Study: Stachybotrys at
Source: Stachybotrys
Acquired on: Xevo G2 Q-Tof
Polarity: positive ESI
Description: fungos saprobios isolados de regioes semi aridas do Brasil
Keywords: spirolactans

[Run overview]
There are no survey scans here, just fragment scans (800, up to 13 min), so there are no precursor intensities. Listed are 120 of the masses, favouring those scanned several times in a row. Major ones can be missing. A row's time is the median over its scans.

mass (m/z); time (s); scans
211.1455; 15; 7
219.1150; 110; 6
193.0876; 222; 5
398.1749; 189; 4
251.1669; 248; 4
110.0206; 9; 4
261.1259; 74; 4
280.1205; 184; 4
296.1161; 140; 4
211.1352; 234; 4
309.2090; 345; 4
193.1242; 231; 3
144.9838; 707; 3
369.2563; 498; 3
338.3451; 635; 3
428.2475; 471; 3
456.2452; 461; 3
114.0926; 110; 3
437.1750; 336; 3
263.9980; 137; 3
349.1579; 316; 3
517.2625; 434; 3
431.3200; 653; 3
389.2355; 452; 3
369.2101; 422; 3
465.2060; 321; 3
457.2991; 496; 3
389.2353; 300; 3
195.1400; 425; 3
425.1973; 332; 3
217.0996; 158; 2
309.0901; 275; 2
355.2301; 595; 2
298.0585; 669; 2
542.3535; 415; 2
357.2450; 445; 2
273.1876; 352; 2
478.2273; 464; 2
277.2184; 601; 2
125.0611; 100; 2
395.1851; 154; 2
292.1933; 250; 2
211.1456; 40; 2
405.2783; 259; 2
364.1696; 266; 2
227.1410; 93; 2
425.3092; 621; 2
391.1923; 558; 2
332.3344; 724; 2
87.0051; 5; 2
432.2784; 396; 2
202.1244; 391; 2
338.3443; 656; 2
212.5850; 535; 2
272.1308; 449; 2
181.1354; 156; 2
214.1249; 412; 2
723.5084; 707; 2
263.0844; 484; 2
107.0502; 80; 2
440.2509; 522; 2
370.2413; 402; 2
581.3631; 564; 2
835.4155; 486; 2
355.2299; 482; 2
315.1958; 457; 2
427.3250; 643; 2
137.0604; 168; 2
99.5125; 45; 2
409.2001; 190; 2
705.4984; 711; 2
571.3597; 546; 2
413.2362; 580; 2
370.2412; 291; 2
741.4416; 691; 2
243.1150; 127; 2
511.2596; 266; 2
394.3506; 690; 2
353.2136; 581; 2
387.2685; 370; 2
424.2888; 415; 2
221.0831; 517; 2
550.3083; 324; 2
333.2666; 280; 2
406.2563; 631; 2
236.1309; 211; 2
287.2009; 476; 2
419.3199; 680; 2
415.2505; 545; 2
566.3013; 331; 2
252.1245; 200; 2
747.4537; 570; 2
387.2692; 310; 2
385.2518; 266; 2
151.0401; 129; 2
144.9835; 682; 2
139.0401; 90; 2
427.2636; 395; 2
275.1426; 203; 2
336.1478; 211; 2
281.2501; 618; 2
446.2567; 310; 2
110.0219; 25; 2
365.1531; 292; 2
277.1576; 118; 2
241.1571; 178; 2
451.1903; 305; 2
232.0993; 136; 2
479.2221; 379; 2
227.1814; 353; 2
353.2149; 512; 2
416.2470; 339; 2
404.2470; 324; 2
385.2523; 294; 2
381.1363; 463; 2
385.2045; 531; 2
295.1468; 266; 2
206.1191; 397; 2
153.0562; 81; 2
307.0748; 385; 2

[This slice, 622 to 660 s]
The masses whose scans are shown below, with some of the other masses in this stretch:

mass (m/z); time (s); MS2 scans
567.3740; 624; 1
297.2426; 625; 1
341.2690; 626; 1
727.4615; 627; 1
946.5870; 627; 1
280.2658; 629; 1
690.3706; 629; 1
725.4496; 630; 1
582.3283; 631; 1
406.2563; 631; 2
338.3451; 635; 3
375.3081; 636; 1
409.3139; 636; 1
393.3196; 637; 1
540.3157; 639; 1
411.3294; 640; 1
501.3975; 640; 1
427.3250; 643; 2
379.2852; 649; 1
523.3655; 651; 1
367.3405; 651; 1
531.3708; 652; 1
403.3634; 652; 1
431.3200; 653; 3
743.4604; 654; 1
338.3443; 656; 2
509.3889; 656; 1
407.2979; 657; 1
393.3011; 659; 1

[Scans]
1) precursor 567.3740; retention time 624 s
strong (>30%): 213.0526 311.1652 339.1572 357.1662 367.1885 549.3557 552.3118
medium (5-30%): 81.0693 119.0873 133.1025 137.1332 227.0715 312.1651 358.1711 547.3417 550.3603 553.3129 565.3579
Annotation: Ion formula probably C35H51O6+.
Fragment ions:
  81.0693 = C6H9+
  137.1332 = C10H17+
  311.1652 = C20H23O3+
  339.1572 = C21H23O4+
  367.1885 = C23H27O4+
  549.3557 = C35H49O5+ (H2O lost)

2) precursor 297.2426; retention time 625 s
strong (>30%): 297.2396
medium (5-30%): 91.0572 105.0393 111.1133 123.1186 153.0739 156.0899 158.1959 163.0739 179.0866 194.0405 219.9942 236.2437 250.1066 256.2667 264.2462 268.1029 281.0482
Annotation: No confident formula. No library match.

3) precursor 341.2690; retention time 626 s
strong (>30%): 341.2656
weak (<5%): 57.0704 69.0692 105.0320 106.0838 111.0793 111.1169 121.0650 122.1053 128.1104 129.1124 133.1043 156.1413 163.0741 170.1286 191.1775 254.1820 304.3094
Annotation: Ion formula C18H38NaO4+; adduct and structure open. Another ion of the same compound would help confirm this.

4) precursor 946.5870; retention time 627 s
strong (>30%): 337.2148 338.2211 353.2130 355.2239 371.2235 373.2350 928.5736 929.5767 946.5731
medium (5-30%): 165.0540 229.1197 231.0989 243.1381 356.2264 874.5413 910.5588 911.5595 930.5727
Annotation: Precursor loses 2 H2O to 910.5588. No confident formula. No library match.

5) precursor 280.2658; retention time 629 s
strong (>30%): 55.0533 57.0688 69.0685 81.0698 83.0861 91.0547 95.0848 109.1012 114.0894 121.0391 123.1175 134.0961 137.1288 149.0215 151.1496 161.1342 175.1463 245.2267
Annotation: Ion formula C18H34NO+; adduct and structure open.
Fragment ions:
  55.0533 = C4H7+
  57.0688 = C4H9+
  81.0698 = C6H9+ (C12H25NO lost)
  83.0861 = C6H11+ (C12H23NO lost)
  91.0547 = C7H7+
  95.0848 = C7H11+ (C11H23NO lost)
  109.1012 = C8H13+ (C10H21NO lost)
  123.1175 = C9H15+ (C9H19NO lost)
  134.0961 = C9H12N+
  245.2267 = C18H29+ (H2O + NH3 lost)

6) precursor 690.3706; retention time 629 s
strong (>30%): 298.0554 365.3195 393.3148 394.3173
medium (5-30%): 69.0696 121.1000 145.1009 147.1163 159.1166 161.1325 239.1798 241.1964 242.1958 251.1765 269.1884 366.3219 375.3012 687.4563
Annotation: Fragments with one fitting formula: 161.1325 C12H17+, 159.1166 C12H15+, 147.1163 C11H15+, 145.1009 C11H13+, 69.0696 C5H9+. No confident formula. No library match.

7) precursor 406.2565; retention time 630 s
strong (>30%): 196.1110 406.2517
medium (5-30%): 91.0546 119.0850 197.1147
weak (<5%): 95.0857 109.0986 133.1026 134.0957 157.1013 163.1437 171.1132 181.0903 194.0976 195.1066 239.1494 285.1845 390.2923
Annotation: Tentatively diAMS, CC(C)(c1ccccc1)c1ccc(Nc2ccc(C(C)(C)c3ccccc3)cc2)cc1 or a related isomer (C30H31N, [M+H]+). A better scan would help confirm this.
Fragment ions:
  91.0546 = C7H7+
  119.0850 = C9H11+
  196.1110 = C14H14N+
  406.2517 = C30H32N+ (precursor)
Candidates for C30H31N [M+H]+, with the chance of each:
  diAMS, CC(C)(c1ccccc1)c1ccc(Nc2ccc(C(C)(C)c3ccccc3)cc2)cc1 (47%)
  something else (53%)

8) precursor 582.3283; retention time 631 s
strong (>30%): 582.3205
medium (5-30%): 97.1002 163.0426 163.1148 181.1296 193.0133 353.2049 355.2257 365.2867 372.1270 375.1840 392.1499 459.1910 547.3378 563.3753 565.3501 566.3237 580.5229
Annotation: Fragments with one fitting formula: 97.1002 C7H13+. No confident formula. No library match.

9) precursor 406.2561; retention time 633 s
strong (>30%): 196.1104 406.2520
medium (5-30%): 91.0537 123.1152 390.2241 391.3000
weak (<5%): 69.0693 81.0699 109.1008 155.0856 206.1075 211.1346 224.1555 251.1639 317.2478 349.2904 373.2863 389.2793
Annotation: Likely diAMS, CC(C)(c1ccccc1)c1ccc(Nc2ccc(C(C)(C)c3ccccc3)cc2)cc1 (C30H31N, [M+H]+).
Fragment ions:
  69.0693 = C5H9+
  81.0699 = C6H9+
  91.0537 = C7H7+
  109.1008 = C8H13+
  155.0856 = C12H11+
  196.1104 = C14H14N+
  406.2520 = C30H32N+ (precursor)
Candidates for C30H31N [M+H]+, with the chance of each:
  diAMS, CC(C)(c1ccccc1)c1ccc(Nc2ccc(C(C)(C)c3ccccc3)cc2)cc1 (75%)
  CC(C)c1ccc(-c2ccc(Nc3ccc(-c4ccc(C(C)C)cc4)cc3)cc2)cc1 (4%)
  something else (21%)

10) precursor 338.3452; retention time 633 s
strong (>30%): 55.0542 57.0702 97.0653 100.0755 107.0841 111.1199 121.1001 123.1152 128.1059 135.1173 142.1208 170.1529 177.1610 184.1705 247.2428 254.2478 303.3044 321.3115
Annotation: A weak lead: FA 22:1 amide, C22H43NO, [M+H]+.

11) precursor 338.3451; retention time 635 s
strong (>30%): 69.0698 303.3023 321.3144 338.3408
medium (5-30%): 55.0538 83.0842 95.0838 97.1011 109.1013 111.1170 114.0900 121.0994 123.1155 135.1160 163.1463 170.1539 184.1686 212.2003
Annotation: A weak lead: FA 22:1 amide, C22H43NO, [M+H]+.
Fragment ions:
  55.0538 = C4H7+
  69.0698 = C5H9+
  97.1011 = C7H13+
  109.1013 = C8H13+
  111.1170 = C8H15+
  114.0900 = C6H12NO+
  123.1155 = C9H15+
  135.1160 = C10H15+
  170.1539 = C10H20NO+ (C12H24 lost)
  184.1686 = C11H22NO+ (C11H22 lost)
  212.2003 = C13H26NO+ (C9H18 lost)
  303.3023 = C22H39+ (H2O + NH3 lost)
  321.3144 = C22H41O+ (NH3 lost)
  338.3408 = C22H44NO+ (precursor)

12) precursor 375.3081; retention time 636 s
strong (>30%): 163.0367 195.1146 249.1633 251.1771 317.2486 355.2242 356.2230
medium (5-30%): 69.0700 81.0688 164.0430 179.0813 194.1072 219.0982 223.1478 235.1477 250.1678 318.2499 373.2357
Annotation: Ion formula C28H39+; adduct and structure open. A better scan would help confirm this. Some main peaks are unassigned, so the spectrum may be mixed.

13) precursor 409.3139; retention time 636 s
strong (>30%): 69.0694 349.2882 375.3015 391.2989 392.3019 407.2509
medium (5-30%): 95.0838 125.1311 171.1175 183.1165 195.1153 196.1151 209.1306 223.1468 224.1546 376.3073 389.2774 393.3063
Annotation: Ion formula probably C28H41O2+.

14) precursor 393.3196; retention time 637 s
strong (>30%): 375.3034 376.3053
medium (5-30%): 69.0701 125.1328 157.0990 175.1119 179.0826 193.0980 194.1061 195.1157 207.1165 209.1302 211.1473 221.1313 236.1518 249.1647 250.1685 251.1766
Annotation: C28H41O+; most likely C28H40O as [M+H]+. No structure assigned.
Fragment ions:
  69.0701 = C5H9+
  125.1328 = C9H17+
  175.1119 = C12H15O+
  195.1157 = C15H15+ (C13H26O lost)
  207.1165 = C16H15+ (C12H26O lost)
  211.1473 = C16H19+ (C12H22O lost)
  221.1313 = C17H17+ (C11H24O lost)
  249.1647 = C19H21+ (C9H20O lost)
  375.3034 = C28H39+ (H2O lost)

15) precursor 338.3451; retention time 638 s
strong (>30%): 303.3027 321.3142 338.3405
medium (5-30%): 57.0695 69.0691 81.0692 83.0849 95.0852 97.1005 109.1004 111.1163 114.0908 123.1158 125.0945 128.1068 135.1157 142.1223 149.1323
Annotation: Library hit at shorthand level: FA 22:1 amide | C22H43NO | [M+H]+.
Fragment ions:
  57.0695 = C4H9+
  69.0691 = C5H9+
  81.0692 = C6H9+
  83.0849 = C6H11+
  95.0852 = C7H11+
  97.1005 = C7H13+
  109.1004 = C8H13+
  111.1163 = C8H15+
  114.0908 = C6H12NO+
  123.1158 = C9H15+
  128.1068 = C7H14NO+
  135.1157 = C10H15+
  142.1223 = C8H16NO+ (C14H28 lost)
  149.1323 = C11H17+
  303.3027 = C22H39+ (H2O + NH3 lost)
  321.3142 = C22H41O+ (NH3 lost)
  338.3405 = C22H44NO+ (precursor)

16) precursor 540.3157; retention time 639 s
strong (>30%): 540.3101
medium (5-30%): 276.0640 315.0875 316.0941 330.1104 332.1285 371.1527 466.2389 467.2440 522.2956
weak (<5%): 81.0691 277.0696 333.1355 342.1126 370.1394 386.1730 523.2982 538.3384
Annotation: Fragments with one fitting formula: 81.0691 C6H9+. No confident formula. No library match.

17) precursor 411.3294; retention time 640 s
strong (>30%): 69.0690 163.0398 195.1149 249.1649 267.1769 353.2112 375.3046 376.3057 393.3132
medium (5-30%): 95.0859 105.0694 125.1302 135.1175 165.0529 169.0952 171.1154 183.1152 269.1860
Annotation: Ion formula C28H43O2+; adduct and structure open. Some main peaks are unassigned, so the spectrum may be mixed.

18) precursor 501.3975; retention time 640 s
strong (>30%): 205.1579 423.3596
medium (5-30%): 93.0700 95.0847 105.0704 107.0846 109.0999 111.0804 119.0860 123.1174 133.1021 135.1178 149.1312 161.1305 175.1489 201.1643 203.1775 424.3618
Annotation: Ion formula C32H53O4+; adduct and structure open. Class: Prenol lipids.
Fragment ions:
  93.0700 = C7H9+
  95.0847 = C7H11+
  105.0704 = C8H9+
  107.0846 = C8H11+
  109.0999 = C8H13+
  111.0804 = C7H11O+
  119.0860 = C9H11+
  123.1174 = C9H15+
  149.1312 = C11H17+
  175.1489 = C13H19+
  201.1643 = C15H21+
  205.1579 = C14H21O+
  423.3596 = C30H47O+ (C2H6O3 lost)

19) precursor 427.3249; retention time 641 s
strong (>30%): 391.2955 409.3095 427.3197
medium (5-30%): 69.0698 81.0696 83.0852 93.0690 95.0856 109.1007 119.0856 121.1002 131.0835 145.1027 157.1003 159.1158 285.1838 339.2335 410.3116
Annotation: Ion formula C28H43O3+; adduct and structure open. Class: Steroids and steroid derivatives.
Fragment ions:
  69.0698 = C5H9+
  81.0696 = C6H9+
  83.0852 = C6H11+
  93.0690 = C7H9+
  95.0856 = C7H11+
  109.1007 = C8H13+
  119.0856 = C9H11+
  121.1002 = C9H13+
  157.1003 = C12H13+
  159.1158 = C12H15+
  285.1838 = C19H25O2+ (C9H18O lost)
  339.2335 = C23H31O2+ (C5H12O lost)
  409.3095 = C28H41O2+ (H2O lost)
  427.3197 = C28H43O3+ (precursor)

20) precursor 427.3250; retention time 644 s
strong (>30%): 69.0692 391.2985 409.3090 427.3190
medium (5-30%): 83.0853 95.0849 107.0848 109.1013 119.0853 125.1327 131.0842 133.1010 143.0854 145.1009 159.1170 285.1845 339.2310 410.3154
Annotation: Ion formula C28H43O3+; adduct and structure open.
Fragment ions:
  69.0692 = C5H9+
  83.0853 = C6H11+
  95.0849 = C7H11+
  107.0848 = C8H11+
  109.1013 = C8H13+
  119.0853 = C9H11+
  125.1327 = C9H17+
  131.0842 = C10H11+
  133.1010 = C10H13+
  143.0854 = C11H11+
  145.1009 = C11H13+
  159.1170 = C12H15+
  285.1845 = C19H25O2+ (C9H18O lost)
  339.2310 = C23H31O2+ (C5H12O lost)
  391.2985 = C28H39O+ (2 H2O lost)
  409.3090 = C28H41O2+ (H2O lost)
  410.3154 = C28H42O2+•
  427.3190 = C28H43O3+ (precursor)
Candidates, with the chance of each:
  CC(C)C(C)C=CC(C)C1CCC2(OO)C3=CC(=O)C4CC(O)CCC4(C)C3CCC12C as [M+H-H2O]+ (5%)
  5,8-Epidioxyergosta-6,9(11),22-trien-3-ol, CC(C)C(C)C=CC(C)C1CCC2C34C=CC5(CC(O)CCC5(C)C3=CCC12C)OO4 as [M+H]+ (5%)
  3beta,5alpha,9alpha-trihydroxyergosta-7,22-dien-6-one, CC(C)C(C)C=CC(C)C1CCC2C3=CC(=O)C4(O)CC(O)CCC4(C)C3(O)CCC21C as [M+H-H2O]+ (4%)
  something else (86%)

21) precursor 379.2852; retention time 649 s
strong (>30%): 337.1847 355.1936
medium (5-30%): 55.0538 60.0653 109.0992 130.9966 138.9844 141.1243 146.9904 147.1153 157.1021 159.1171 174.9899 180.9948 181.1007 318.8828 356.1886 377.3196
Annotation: Fragments with one fitting formula: 159.1171 C12H15+, 55.0538 C4H7+. No confident formula. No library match.

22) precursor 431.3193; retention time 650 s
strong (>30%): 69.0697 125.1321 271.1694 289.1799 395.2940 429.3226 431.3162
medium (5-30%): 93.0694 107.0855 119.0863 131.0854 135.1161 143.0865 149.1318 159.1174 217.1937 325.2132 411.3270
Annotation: Ion formula probably C27H43O4+.
Fragment ions:
  69.0697 = C5H9+
  93.0694 = C7H9+
  107.0855 = C8H11+
  119.0863 = C9H11+
  125.1321 = C9H17+
  131.0854 = C10H11+
  135.1161 = C10H15+
  149.1318 = C11H17+
  159.1174 = C12H15+
  217.1937 = C16H25+
  271.1694 = C18H23O2+ (C9H20O2 lost)
  289.1799 = C18H25O3+ (C9H18O lost)
  395.2940 = C27H39O2+ (2 H2O lost)
  431.3162 = C27H43O4+ (precursor)

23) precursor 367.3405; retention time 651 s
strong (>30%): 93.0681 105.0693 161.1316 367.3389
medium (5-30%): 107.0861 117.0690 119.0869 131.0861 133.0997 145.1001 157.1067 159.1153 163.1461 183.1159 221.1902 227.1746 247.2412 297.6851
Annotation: Fragments with one fitting formula: 161.1316 C12H17+, 131.0861 C10H11+, 117.0690 C9H9+, 107.0861 C8H11+, 105.0693 C8H9+. No confident formula. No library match.

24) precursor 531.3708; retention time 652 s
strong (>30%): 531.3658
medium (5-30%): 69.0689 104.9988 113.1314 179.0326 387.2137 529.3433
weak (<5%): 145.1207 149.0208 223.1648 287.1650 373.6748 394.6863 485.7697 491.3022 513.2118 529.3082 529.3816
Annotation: Ion formula probably C30H52NaO6+. Another ion of the same compound would help confirm this.

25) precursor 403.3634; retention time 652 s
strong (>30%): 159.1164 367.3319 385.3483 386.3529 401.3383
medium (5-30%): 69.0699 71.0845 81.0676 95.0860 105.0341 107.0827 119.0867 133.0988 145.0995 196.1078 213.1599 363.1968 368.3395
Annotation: Ion formula probably C27H47O2+.

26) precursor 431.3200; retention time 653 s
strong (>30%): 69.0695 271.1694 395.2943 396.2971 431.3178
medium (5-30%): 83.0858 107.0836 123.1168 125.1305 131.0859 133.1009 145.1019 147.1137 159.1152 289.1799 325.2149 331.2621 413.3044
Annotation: C27H43O4+; most likely C27H42O4 as [M+H]+. No structure assigned.
Fragment ions:
  69.0695 = C5H9+
  83.0858 = C6H11+
  123.1168 = C9H15+
  131.0859 = C10H11+
  133.1009 = C10H13+
  145.1019 = C11H13+
  271.1694 = C18H23O2+ (C9H20O2 lost)
  289.1799 = C18H25O3+ (C9H18O lost)
  331.2621 = C22H35O2+ (C5H8O2 lost)
  395.2943 = C27H39O2+ (2 H2O lost)
  413.3044 = C27H41O3+ (H2O lost)
  431.3178 = C27H43O4+ (precursor)

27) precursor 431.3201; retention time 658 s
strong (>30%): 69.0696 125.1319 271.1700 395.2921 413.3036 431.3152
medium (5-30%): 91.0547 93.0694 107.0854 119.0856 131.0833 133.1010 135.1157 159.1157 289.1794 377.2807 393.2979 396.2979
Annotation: C27H43O4+; most likely C27H42O4 as [M+H]+. No structure assigned.
Fragment ions:
  69.0696 = C5H9+
  91.0547 = C7H7+
  93.0694 = C7H9+
  107.0854 = C8H11+
  119.0856 = C9H11+
  125.1319 = C9H17+
  133.1010 = C10H13+
  135.1157 = C10H15+
  159.1157 = C12H15+
  271.1700 = C18H23O2+ (C9H20O2 lost)
  289.1794 = C18H25O3+ (C9H18O lost)
  377.2807 = C27H37O+ (3 H2O lost)
  393.2979 = C24H41O4+ (C3H2 lost)
  395.2921 = C27H39O2+ (2 H2O lost)
  413.3036 = C27H41O3+ (H2O lost)
  431.3152 = C27H43O4+ (precursor)

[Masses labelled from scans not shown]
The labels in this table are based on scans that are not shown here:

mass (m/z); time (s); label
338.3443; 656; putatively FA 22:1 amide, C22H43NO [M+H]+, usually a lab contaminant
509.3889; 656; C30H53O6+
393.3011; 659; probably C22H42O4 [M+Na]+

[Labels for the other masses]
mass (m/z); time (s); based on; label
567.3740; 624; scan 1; tentatively C35H51O6+
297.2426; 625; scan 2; unlabelled
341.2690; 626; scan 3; probably C18H38NaO4+
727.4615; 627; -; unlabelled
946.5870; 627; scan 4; unlabelled
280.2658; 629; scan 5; C18H34NO+
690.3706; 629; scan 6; unlabelled
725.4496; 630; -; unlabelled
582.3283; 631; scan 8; unlabelled
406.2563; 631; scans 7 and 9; likely diAMS, C30H31N [M+H]+, usually a lab contaminant
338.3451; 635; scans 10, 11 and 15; putatively FA 22:1 amide, C22H43NO [M+H]+, usually a lab contaminant
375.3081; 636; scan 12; probably C28H39+ (the spectrum may be mixed)
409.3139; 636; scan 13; tentatively C28H41O2+
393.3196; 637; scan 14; probably C28H40O [M+H]+
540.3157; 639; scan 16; unlabelled
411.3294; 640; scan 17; probably C28H43O2+ (the spectrum may be mixed)
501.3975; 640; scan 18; C32H53O4+
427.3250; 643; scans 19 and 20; C28H43O3+
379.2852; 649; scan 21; unlabelled
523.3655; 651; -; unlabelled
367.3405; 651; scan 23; unlabelled
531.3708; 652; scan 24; tentatively C30H52NaO6+
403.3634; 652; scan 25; tentatively C27H47O2+
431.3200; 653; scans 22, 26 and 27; probably C27H42O4 [M+H]+
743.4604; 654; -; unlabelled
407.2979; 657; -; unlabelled